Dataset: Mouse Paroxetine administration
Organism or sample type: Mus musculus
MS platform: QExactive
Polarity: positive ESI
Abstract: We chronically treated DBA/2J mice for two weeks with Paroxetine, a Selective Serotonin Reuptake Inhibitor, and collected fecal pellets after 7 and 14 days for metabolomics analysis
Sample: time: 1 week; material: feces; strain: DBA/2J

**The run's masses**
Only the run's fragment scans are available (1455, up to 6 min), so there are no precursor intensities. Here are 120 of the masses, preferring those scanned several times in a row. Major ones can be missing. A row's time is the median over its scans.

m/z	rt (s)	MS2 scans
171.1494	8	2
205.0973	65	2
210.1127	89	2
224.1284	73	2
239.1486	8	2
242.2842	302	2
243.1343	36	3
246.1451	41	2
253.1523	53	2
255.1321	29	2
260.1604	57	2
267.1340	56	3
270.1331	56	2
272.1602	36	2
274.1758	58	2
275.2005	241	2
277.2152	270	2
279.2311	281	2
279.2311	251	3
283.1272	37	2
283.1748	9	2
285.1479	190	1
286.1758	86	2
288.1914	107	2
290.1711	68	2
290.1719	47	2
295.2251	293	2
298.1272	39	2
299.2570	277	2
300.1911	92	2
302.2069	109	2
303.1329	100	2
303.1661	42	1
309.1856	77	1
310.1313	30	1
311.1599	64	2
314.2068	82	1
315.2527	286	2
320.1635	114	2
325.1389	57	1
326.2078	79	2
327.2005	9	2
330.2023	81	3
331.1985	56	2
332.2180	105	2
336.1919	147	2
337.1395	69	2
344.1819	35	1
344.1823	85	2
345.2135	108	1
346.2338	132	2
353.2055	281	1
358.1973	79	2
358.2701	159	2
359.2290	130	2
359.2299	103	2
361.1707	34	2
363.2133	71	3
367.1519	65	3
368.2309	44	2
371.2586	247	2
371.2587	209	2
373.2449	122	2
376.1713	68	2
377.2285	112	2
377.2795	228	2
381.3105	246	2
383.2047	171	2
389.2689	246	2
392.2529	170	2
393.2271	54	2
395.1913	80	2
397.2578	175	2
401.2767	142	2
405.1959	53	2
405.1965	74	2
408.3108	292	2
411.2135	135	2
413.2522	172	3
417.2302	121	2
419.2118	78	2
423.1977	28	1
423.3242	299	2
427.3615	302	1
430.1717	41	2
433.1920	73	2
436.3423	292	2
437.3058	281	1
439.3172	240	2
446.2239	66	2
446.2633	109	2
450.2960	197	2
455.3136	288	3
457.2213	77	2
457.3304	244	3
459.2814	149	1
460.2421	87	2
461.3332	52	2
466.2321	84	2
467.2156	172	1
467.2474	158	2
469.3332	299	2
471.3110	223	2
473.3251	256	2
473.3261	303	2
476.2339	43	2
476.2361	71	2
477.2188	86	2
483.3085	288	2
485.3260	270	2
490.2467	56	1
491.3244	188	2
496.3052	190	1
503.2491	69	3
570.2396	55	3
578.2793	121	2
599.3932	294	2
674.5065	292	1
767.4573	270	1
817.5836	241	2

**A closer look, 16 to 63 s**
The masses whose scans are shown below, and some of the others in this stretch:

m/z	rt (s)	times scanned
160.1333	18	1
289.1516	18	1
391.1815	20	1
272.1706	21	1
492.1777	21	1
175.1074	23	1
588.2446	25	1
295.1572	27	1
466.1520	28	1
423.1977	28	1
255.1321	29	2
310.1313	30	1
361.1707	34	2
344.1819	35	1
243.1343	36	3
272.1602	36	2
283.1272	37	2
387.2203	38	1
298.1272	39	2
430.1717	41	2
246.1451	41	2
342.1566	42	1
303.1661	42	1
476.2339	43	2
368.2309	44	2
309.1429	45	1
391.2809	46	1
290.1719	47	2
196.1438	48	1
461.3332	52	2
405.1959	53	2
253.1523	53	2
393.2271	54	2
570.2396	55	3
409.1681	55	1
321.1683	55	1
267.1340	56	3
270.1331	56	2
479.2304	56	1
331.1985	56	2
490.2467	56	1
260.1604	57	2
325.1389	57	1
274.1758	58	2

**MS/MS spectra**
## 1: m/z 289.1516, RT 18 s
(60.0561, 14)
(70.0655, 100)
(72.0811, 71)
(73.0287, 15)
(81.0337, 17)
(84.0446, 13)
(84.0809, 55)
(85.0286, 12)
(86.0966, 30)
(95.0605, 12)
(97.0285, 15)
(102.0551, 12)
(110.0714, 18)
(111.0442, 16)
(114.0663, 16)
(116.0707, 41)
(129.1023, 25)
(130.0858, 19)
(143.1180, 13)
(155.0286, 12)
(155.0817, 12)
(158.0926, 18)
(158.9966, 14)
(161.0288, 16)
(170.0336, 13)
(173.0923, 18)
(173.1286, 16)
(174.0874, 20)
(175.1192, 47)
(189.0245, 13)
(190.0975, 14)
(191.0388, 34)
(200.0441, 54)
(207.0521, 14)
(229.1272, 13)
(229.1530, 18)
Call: Small ions: 116.0707 C5H10NO2+, 102.0551 C4H8NO2+, 95.0605 C5H7N2+, 86.0966 C5H12N+, 85.0286 C4H5O2+, 84.0809 C5H10N+, 84.0446 C4H6NO+, 73.0287 C3H5O2+, 72.0811 C4H10N+, 70.0655 C4H8N+. Commonly read as 86.0966 (leucine or isoleucine immonium), 84.0809 (lysine or pipecolate immonium), 70.0655 (proline immonium), though other structures fit.

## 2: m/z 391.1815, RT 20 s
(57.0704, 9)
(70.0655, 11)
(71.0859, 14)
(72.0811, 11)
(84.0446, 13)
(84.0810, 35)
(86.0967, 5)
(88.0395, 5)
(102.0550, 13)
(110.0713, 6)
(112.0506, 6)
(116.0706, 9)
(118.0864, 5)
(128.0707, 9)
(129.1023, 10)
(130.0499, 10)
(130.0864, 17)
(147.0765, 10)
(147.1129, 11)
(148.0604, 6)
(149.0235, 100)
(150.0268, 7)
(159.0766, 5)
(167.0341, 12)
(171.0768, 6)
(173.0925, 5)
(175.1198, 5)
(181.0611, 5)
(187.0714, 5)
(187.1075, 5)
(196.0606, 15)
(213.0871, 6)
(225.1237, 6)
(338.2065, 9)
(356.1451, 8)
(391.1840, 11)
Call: Small ions: 159.0766 C6H11N2O3+, 147.1129 C6H15N2O2+, 147.0765 C5H11N2O3+, 130.0499 C5H8NO3+, 116.0706 C5H10NO2+, 102.0550 C4H8NO2+, 86.0967 C5H12N+, 84.0810 C5H10N+, 84.0446 C4H6NO+, 72.0811 C4H10N+, 71.0859 C5H11+, 70.0655 C4H8N+, 57.0704 C4H9+. Commonly read as 84.0810 (lysine or pipecolate immonium), though other structures fit.

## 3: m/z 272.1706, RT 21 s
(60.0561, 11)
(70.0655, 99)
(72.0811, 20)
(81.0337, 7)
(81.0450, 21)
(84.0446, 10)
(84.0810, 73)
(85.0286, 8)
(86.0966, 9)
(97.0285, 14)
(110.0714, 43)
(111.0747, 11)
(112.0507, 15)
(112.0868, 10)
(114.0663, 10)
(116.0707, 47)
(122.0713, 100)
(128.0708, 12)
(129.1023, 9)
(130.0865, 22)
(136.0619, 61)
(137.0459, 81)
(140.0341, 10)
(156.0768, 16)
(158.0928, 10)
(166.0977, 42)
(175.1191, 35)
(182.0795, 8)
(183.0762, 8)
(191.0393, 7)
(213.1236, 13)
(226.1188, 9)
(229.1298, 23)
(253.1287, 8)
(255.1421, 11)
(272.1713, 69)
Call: Likely formula C11H21N5O3 ([M+H]+, ion C11H22N5O3+). Estimated probability 0.80. Likely class: Carboxylic acids and derivatives. A better scan would help confirm this.
Ranked candidates for C11H21N5O3 [M+H]+:
- NC(N)=NCCCC(N)C(=O)N1CCCC1C(=O)O 0.21
- Prolylarginine, N=C(N)NCCCC(NC(=O)C1CCCN1)C(=O)O 0.09
- other 0.70
Annotated peaks:
- m/z 272.1713 C11H22N5O3+ (precursor)
- m/z 229.1298 C9H17N4O3+
- m/z 226.1188 C10H16N3O3+
- m/z 213.1236 C10H17N2O3+
- m/z 183.0762 C8H11N2O3+
- m/z 175.1191 C6H15N4O2+
- m/z 166.0977 C8H12N3O+
- m/z 158.0928 C6H12N3O2+
- m/z 156.0768 C6H10N3O2+
- m/z 140.0341 C6H6NO3+
- m/z 137.0459 C5H5N4O+
- m/z 136.0619 C5H6N5+
- m/z 130.0865 C6H12NO2+
- m/z 129.1023 C6H13N2O+
- m/z 128.0708 C6H10NO2+
- m/z 122.0713 C6H8N3+
- m/z 116.0707 C5H10NO2+
- m/z 114.0663 C4H8N3O+
- m/z 112.0868 C5H10N3+
- m/z 112.0507 C4H6N3O+
- m/z 110.0714 C5H8N3+
- m/z 97.0285 C5H5O2+
- m/z 86.0966 C5H12N+
- m/z 85.0286 C4H5O2+
- m/z 84.0810 C5H10N+
- m/z 84.0446 C4H6NO+
- m/z 81.0450 C4H5N2+
- m/z 81.0337 C5H5O+
- m/z 72.0811 C4H10N+
- m/z 70.0655 C4H8N+

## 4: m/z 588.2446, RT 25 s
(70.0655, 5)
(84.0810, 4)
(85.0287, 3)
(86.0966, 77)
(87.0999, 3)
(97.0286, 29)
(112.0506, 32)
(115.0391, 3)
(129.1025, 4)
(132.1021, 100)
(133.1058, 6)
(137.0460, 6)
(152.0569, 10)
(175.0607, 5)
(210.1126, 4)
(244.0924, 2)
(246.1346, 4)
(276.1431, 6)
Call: Small ions: 86.0966 C5H12N+, 70.0655 C4H8N+. Commonly read as 86.0966 (leucine or isoleucine immonium), though other structures fit.

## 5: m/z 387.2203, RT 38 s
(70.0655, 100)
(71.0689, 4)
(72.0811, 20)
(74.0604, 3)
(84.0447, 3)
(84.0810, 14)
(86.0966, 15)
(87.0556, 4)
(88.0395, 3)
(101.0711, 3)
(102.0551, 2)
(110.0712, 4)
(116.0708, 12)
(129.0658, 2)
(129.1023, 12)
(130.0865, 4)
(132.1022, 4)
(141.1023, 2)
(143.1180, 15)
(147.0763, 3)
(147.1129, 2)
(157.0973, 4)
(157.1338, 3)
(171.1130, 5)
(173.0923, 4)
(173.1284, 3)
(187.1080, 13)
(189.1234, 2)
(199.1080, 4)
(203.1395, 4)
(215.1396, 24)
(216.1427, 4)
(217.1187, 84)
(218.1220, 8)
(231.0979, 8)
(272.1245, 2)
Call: Small ions: 116.0708 C5H10NO2+, 86.0966 C5H12N+, 84.0810 C5H10N+, 72.0811 C4H10N+, 70.0655 C4H8N+. Commonly read as 86.0966 (leucine or isoleucine immonium), 70.0655 (proline immonium), though other structures fit.

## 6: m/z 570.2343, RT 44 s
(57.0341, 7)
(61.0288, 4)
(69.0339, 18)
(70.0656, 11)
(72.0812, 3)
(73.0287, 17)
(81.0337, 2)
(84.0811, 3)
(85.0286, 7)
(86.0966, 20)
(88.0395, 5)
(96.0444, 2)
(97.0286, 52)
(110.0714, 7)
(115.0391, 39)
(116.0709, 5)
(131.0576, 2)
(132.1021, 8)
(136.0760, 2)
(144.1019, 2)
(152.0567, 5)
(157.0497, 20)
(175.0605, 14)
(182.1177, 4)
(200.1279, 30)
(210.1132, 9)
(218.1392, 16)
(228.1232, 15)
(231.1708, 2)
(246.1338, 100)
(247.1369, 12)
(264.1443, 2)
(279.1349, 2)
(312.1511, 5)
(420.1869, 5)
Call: Likely formula C23H39NO15 ([M+H]+, ion C23H40NO15+). Estimated probability 0.83.
Annotated peaks:
- m/z 420.1869 C18H30NO10+
- m/z 246.1338 C11H20NO5+
- m/z 228.1232 C11H18NO4+
- m/z 218.1392 C10H20NO4+
- m/z 210.1132 C11H16NO3+
- m/z 200.1279 C10H18NO3+
- m/z 182.1177 C10H16NO2+
- m/z 175.0605 C7H11O5+
- m/z 157.0497 C7H9O4+
- m/z 132.1021 C6H14NO2+
- m/z 116.0709 C5H10NO2+
- m/z 115.0391 C5H7O3+
- m/z 97.0286 C5H5O2+
- m/z 88.0395 C3H6NO2+
- m/z 86.0966 C5H12N+
- m/z 85.0286 C4H5O2+
- m/z 73.0287 C3H5O2+
- m/z 70.0656 C4H8N+
- m/z 69.0339 C4H5O+
- m/z 61.0288 C2H5O2+
- m/z 57.0341 C3H5O+

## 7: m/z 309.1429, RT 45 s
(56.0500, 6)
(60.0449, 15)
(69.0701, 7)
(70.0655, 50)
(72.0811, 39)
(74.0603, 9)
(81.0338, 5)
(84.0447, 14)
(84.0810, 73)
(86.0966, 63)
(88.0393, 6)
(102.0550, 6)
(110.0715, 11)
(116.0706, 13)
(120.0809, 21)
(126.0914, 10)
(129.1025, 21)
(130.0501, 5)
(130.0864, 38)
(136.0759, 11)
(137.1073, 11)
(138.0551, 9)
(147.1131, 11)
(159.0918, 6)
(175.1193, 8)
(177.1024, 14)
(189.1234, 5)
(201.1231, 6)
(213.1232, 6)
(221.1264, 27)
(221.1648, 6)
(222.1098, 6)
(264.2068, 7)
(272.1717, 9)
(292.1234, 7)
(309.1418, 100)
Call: Tentative composition C13H22N2NaO5+. This ion alone may not settle the call. Estimated probability 0.72.
Annotated peaks:
- m/z 309.1418 C13H22N2NaO5+ (precursor)
- m/z 222.1098 C10H17NNaO3+
- m/z 221.1264 C10H18N2NaO2+
- m/z 213.1232 C10H17N2O3+
- m/z 201.1231 C9H17N2O3+
- m/z 189.1234 C8H17N2O3+
- m/z 177.1024 C10H13N2O+
- m/z 159.0918 C10H11N2+
- m/z 147.1131 C6H15N2O2+
- m/z 138.0551 C7H8NO2+
- m/z 137.1073 C8H13N2+
- m/z 136.0759 C8H10NO+
- m/z 130.0864 C6H12NO2+
- m/z 130.0501 C5H8NO3+
- m/z 129.1025 C6H13N2O+
- m/z 126.0914 C7H12NO+
- m/z 116.0706 C5H10NO2+
- m/z 102.0550 C4H8NO2+
- m/z 88.0393 C3H6NO2+
- m/z 86.0966 C5H12N+
- m/z 84.0810 C5H10N+
- m/z 84.0447 C4H6NO+
- m/z 81.0338 C5H5O+
- m/z 74.0603 C3H8NO+
- m/z 72.0811 C4H10N+
- m/z 70.0655 C4H8N+
- m/z 69.0701 C5H9+
- m/z 60.0449 C2H6NO+
- m/z 56.0500 C3H6N+

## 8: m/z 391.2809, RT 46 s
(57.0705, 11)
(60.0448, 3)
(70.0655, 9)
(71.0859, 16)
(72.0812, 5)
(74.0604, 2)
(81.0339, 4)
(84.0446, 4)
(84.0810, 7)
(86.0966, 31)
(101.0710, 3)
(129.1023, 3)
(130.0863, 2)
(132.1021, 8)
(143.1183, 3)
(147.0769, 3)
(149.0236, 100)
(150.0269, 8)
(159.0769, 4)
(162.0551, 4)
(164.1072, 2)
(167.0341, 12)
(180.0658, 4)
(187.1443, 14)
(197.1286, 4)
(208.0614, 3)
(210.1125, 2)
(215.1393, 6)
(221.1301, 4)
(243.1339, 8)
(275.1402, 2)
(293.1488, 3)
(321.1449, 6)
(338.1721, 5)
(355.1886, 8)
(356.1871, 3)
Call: Small ions: 86.0966 C5H12N+, 84.0810 C5H10N+, 71.0859 C5H11+, 70.0655 C4H8N+, 57.0705 C4H9+. Commonly read as 86.0966 (leucine or isoleucine immonium), though other structures fit.

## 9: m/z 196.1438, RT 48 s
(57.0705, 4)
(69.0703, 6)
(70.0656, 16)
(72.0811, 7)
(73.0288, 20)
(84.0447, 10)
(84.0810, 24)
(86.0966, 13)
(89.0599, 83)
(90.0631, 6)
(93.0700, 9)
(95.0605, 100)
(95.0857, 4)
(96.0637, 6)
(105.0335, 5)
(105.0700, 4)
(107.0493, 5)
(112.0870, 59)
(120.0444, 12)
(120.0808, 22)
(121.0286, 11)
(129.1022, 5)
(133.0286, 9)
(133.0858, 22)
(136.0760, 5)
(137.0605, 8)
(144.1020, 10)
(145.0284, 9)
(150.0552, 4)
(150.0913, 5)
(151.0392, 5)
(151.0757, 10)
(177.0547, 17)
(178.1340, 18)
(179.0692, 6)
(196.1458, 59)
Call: Likely formula C10H17N3O ([M+H]+, ion C10H18N3O+). Estimated probability 0.82.
Ranked candidates for C10H17N3O [M+H]+:
- N-[2-(1H-imidazol-4-yl)ethyl]-3-methylbutanamide, CC(C)CC(=O)NCCc1c[nH]cn1 0.11
- N-[2-(1H-imidazol-5-yl)ethyl]pentanamide, CCCCC(=O)NCCc1cnc[nH]1 (in silico) 0.05
- other 0.84
Annotated peaks:
- m/z 196.1458 C10H18N3O+ (precursor)
- m/z 178.1340 C10H16N3+
- m/z 150.0913 C9H12NO+
- m/z 136.0760 C8H10NO+
- m/z 129.1022 C6H13N2O+
- m/z 112.0870 C5H10N3+
- m/z 107.0493 C7H7O+
- m/z 105.0700 C8H9+
- m/z 105.0335 C7H5O+
- m/z 95.0857 C7H11+
- m/z 95.0605 C5H7N2+
- m/z 93.0700 C7H9+
- m/z 86.0966 C5H12N+
- m/z 84.0810 C5H10N+
- m/z 84.0447 C4H6NO+
- m/z 72.0811 C4H10N+
- m/z 70.0656 C4H8N+
- m/z 69.0703 C5H9+
- m/z 57.0705 C4H9+

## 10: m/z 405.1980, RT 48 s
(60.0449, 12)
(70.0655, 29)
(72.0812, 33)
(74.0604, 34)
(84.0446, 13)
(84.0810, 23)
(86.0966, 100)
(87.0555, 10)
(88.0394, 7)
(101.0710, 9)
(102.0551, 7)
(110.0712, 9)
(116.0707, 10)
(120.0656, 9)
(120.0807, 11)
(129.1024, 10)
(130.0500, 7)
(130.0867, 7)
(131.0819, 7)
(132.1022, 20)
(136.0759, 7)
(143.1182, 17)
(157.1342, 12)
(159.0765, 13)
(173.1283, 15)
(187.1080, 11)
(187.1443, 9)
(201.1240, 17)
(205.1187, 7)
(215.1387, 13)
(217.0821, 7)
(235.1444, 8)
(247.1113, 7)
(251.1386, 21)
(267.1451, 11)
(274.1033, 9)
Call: Likely formula C16H28N4O8 ([M+H]+, ion C16H29N4O8+). Estimated probability 0.85.
Annotated peaks:
- m/z 274.1033 C10H16N3O6+
- m/z 251.1386 C13H19N2O3+
- m/z 235.1444 C13H19N2O2+
- m/z 217.0821 C8H13N2O5+
- m/z 215.1387 C10H19N2O3+
- m/z 205.1187 C8H17N2O4+
- m/z 201.1240 C9H17N2O3+
- m/z 187.1443 C9H19N2O2+
- m/z 187.1080 C8H15N2O3+
- m/z 173.1283 C8H17N2O2+
- m/z 159.0765 C6H11N2O3+
- m/z 157.1342 C8H17N2O+
- m/z 143.1182 C7H15N2O+
- m/z 136.0759 C8H10NO+
- m/z 132.1022 C6H14NO2+
- m/z 131.0819 C5H11N2O2+
- m/z 130.0867 C6H12NO2+
- m/z 130.0500 C5H8NO3+
- m/z 129.1024 C6H13N2O+
- m/z 116.0707 C5H10NO2+
- m/z 110.0712 C5H8N3+
- m/z 102.0551 C4H8NO2+
- m/z 101.0710 C4H9N2O+
- m/z 88.0394 C3H6NO2+
- m/z 87.0555 C3H7N2O+
- m/z 86.0966 C5H12N+
- m/z 84.0810 C5H10N+
- m/z 84.0446 C4H6NO+
- m/z 74.0604 C3H8NO+
- m/z 72.0812 C4H10N+
- m/z 70.0655 C4H8N+
- m/z 60.0449 C2H6NO+

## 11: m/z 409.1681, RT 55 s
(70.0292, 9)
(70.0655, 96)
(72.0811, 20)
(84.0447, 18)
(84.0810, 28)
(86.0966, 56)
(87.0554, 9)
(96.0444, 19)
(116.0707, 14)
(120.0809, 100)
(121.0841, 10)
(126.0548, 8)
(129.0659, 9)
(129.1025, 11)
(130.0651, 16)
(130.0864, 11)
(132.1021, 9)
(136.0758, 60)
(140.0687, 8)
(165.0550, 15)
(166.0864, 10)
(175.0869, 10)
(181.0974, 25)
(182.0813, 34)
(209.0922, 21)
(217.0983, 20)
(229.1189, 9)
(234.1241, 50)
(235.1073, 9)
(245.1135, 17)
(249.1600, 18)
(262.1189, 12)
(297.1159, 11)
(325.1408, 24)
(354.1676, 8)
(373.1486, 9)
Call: Small ions: 130.0651 C9H8N+, 129.1025 C6H13N2O+, 129.0659 C5H9N2O2+, 116.0707 C5H10NO2+, 87.0554 C3H7N2O+, 86.0966 C5H12N+, 84.0810 C5H10N+, 84.0447 C4H6NO+, 72.0811 C4H10N+, 70.0655 C4H8N+, 70.0292 C3H4NO+. Commonly read as 130.0651 (indole methylene), 86.0966 (leucine or isoleucine immonium), 84.0810 (lysine or pipecolate immonium), though other structures fit.

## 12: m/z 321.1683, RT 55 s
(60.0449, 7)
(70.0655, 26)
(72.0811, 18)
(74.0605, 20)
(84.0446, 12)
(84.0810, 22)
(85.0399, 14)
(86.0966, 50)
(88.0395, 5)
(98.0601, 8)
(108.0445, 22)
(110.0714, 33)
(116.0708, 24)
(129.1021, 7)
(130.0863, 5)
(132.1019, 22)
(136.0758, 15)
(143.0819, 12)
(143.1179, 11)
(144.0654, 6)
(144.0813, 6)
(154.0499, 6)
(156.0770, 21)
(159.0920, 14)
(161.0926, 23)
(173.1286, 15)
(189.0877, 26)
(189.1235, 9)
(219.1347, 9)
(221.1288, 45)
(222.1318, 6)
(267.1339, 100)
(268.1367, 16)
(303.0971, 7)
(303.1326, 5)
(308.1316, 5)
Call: Small ions: 159.0920 C10H11N2+, 144.0813 C10H10N+, 144.0654 C6H10NO3+, 116.0708 C5H10NO2+, 88.0395 C3H6NO2+, 86.0966 C5H12N+, 85.0399 C3H5N2O+, 84.0810 C5H10N+, 84.0446 C4H6NO+, 74.0605 C3H8NO+, 72.0811 C4H10N+, 70.0655 C4H8N+, 60.0449 C2H6NO+. Commonly read as 86.0966 (leucine or isoleucine immonium), 84.0810 (lysine or pipecolate immonium), 70.0655 (proline immonium), though other structures fit.

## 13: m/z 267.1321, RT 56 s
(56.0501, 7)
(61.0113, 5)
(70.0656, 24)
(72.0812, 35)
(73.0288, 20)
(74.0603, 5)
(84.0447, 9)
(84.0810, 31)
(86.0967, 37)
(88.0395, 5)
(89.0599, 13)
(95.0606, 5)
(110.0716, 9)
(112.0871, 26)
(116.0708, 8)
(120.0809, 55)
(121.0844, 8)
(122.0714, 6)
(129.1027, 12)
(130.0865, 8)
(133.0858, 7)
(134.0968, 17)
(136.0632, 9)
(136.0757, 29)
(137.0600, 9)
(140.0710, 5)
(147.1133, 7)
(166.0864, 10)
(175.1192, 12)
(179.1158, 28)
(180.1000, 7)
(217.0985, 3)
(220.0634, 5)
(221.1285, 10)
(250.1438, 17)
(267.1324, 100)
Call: Tentative composition C13H19N2O4+. Estimated probability 0.53.
Annotated peaks:
- m/z 267.1324 C13H19N2O4+ (precursor)
- m/z 221.1285 C12H17N2O2+
- m/z 217.0985 C12H13N2O2+
- m/z 166.0864 C9H12NO2+
- m/z 147.1133 C6H15N2O2+
- m/z 140.0710 C7H10NO2+
- m/z 137.0600 C8H9O2+
- m/z 136.0757 C8H10NO+
- m/z 136.0632 C7H8N2O+•
- m/z 134.0968 C9H12N+
- m/z 133.0858 C6H13O3+
- m/z 130.0865 C6H12NO2+
- m/z 129.1027 C6H13N2O+
- m/z 116.0708 C5H10NO2+
- m/z 95.0606 C5H7N2+
- m/z 89.0599 C4H9O2+
- m/z 88.0395 C3H6NO2+
- m/z 86.0967 C5H12N+
- m/z 84.0810 C5H10N+
- m/z 84.0447 C4H6NO+
- m/z 74.0603 C3H8NO+
- m/z 73.0288 C3H5O2+
- m/z 72.0812 C4H10N+
- m/z 70.0656 C4H8N+
- m/z 56.0501 C3H6N+

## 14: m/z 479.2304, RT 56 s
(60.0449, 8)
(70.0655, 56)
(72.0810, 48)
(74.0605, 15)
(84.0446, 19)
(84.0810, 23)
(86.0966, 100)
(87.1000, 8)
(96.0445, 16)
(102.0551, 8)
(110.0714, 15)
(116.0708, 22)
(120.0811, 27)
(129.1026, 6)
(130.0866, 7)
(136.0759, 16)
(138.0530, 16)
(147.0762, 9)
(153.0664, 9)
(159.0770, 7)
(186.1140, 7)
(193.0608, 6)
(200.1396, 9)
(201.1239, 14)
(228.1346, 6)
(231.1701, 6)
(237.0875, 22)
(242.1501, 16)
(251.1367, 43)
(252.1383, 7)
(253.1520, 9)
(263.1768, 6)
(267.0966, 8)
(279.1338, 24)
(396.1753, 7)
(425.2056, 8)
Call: Small ions: 147.0762 C5H11N2O3+, 130.0866 C6H12NO2+, 129.1026 C6H13N2O+, 116.0708 C5H10NO2+, 102.0551 C4H8NO2+, 86.0966 C5H12N+, 84.0810 C5H10N+, 84.0446 C4H6NO+, 74.0605 C3H8NO+, 72.0810 C4H10N+, 70.0655 C4H8N+, 60.0449 C2H6NO+. Commonly read as 86.0966 (leucine or isoleucine immonium), 84.0810 (lysine or pipecolate immonium), 84.0446 (glutamate or glutamine fragment), though other structures fit.

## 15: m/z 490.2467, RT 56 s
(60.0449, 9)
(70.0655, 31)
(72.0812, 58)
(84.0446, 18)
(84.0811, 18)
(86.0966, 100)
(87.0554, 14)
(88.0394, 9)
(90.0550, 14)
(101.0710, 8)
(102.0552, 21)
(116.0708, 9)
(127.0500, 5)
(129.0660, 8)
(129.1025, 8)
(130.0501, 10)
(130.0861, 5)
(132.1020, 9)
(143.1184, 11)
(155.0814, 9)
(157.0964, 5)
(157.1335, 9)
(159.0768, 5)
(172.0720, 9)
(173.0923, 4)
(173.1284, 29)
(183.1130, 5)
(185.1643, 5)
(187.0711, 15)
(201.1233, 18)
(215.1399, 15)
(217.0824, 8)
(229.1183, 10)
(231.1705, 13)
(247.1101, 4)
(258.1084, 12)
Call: Tentative composition C20H36N5O9+. Estimated probability 0.86.
Annotated peaks:
- m/z 258.1084 C10H16N3O5+
- m/z 231.1705 C11H23N2O3+
- m/z 229.1183 C10H17N2O4+
- m/z 217.0824 C8H13N2O5+
- m/z 215.1399 C10H19N2O3+
- m/z 201.1233 C9H17N2O3+
- m/z 187.0711 C7H11N2O4+
- m/z 185.1643 C10H21N2O+
- m/z 183.1130 C9H15N2O2+
- m/z 173.1284 C8H17N2O2+
- m/z 173.0923 C7H13N2O3+
- m/z 172.0720 C6H10N3O3+
- m/z 159.0768 C6H11N2O3+
- m/z 157.1335 C8H17N2O+
- m/z 157.0964 C7H13N2O2+
- m/z 155.0814 C7H11N2O2+
- m/z 143.1184 C7H15N2O+
- m/z 132.1020 C6H14NO2+
- m/z 130.0861 C6H12NO2+
- m/z 130.0501 C5H8NO3+
- m/z 129.1025 C6H13N2O+
- m/z 129.0660 C5H9N2O2+
- m/z 127.0500 C5H7N2O2+
- m/z 116.0708 C5H10NO2+
- m/z 102.0552 C4H8NO2+
- m/z 101.0710 C4H9N2O+
- m/z 90.0550 C3H8NO2+
- m/z 88.0394 C3H6NO2+
- m/z 87.0554 C3H7N2O+
- m/z 86.0966 C5H12N+
- m/z 84.0811 C5H10N+
- m/z 84.0446 C4H6NO+
- m/z 72.0812 C4H10N+
- m/z 70.0655 C4H8N+
- m/z 60.0449 C2H6NO+

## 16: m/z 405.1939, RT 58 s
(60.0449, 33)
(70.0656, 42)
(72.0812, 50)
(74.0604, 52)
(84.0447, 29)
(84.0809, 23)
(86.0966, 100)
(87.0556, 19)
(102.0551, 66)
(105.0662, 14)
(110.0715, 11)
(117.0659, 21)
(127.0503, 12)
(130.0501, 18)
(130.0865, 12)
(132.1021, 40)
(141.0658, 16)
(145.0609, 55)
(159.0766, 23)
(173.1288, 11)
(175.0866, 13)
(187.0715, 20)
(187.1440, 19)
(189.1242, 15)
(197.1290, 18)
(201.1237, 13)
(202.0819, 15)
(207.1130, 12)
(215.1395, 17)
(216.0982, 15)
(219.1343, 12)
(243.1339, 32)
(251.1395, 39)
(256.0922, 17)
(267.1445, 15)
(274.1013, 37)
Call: Small ions: 159.0766 C6H11N2O3+, 145.0609 C5H9N2O3+, 141.0658 C6H9N2O2+, 130.0865 C6H12NO2+, 130.0501 C5H8NO3+, 127.0503 C5H7N2O2+, 117.0659 C4H9N2O2+, 102.0551 C4H8NO2+, 87.0556 C3H7N2O+, 86.0966 C5H12N+, 84.0809 C5H10N+, 84.0447 C4H6NO+, 74.0604 C3H8NO+, 72.0812 C4H10N+, 70.0656 C4H8N+, 60.0449 C2H6NO+. Commonly read as 86.0966 (leucine or isoleucine immonium), 84.0809 (lysine or pipecolate immonium), 84.0447 (glutamate or glutamine fragment), though other structures fit.

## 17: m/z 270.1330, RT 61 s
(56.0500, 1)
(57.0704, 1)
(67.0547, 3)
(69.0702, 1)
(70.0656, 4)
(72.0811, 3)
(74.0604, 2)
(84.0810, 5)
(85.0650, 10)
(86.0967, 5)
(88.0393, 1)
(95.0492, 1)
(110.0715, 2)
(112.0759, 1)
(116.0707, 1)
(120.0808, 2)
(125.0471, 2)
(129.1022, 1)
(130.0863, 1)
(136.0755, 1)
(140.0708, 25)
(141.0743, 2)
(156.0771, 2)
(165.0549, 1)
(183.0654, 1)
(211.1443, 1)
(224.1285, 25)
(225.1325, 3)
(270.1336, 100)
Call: Likely formula C13H19NO5 ([M+H]+, ion C13H20NO5+). A better scan would help confirm this. Estimated probability 0.84.
Annotated peaks:
- m/z 270.1336 C13H20NO5+ (precursor)
- m/z 224.1285 C12H18NO3+
- m/z 140.0708 C7H10NO2+
- m/z 130.0863 C6H12NO2+
- m/z 116.0707 C5H10NO2+
- m/z 86.0967 C5H12N+
- m/z 85.0650 C5H9O+
- m/z 84.0810 C5H10N+
- m/z 74.0604 C3H8NO+
- m/z 72.0811 C4H10N+
- m/z 70.0656 C4H8N+
- m/z 67.0547 C5H7+
- m/z 57.0704 C4H9+

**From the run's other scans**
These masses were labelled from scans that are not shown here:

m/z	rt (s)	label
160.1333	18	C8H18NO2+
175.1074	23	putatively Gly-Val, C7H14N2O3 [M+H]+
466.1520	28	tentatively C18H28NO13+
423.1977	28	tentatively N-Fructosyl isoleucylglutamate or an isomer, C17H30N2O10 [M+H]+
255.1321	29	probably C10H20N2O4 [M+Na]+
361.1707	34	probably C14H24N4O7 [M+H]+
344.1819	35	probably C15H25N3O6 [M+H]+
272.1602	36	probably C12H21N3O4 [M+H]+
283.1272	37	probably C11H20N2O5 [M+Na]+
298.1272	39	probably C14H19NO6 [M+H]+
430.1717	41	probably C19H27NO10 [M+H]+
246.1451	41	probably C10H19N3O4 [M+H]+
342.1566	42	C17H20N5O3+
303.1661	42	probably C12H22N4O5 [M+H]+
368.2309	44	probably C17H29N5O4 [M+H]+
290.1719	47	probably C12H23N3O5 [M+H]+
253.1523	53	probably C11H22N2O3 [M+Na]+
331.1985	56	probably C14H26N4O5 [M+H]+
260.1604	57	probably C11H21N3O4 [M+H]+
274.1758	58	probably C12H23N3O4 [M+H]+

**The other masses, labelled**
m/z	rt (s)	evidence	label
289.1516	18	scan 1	unassigned
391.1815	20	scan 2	unassigned
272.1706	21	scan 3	probably C11H21N5O3 [M+H]+
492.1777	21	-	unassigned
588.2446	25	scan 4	unassigned
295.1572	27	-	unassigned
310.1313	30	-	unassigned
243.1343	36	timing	probably [M+H-H2O]+ of the molecule that gives 283.1272 (C11H20N2O5)
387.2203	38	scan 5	unassigned
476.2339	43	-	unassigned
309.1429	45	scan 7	tentatively C13H22N2NaO5+
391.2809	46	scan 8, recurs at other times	unassigned (perhaps background, or a peak's tail)
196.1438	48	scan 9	probably C10H17N3O [M+H]+
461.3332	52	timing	probably [2M+H]+ of the molecule that gives 253.1523 (C11H22N2O3)
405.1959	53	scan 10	probably C16H28N4O8 [M+H]+
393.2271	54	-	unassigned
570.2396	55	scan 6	probably C23H39NO15 [M+H]+
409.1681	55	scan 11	unassigned
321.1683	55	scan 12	unassigned
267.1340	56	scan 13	tentatively C13H19N2O4+
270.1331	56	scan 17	probably C13H19NO5 [M+H]+
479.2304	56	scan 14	unassigned
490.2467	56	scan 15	tentatively C20H36N5O9+
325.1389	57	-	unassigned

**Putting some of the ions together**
- At 37 s, 2 masses probably come from one molecule, C11H20N2O5: 283.1272 [M+Na]+ and 243.1343 [M+H-H2O]+.
- At 53 s, 2 masses probably come from one molecule, C11H22N2O3: 253.1523 [M+Na]+ and 461.3332 [2M+H]+.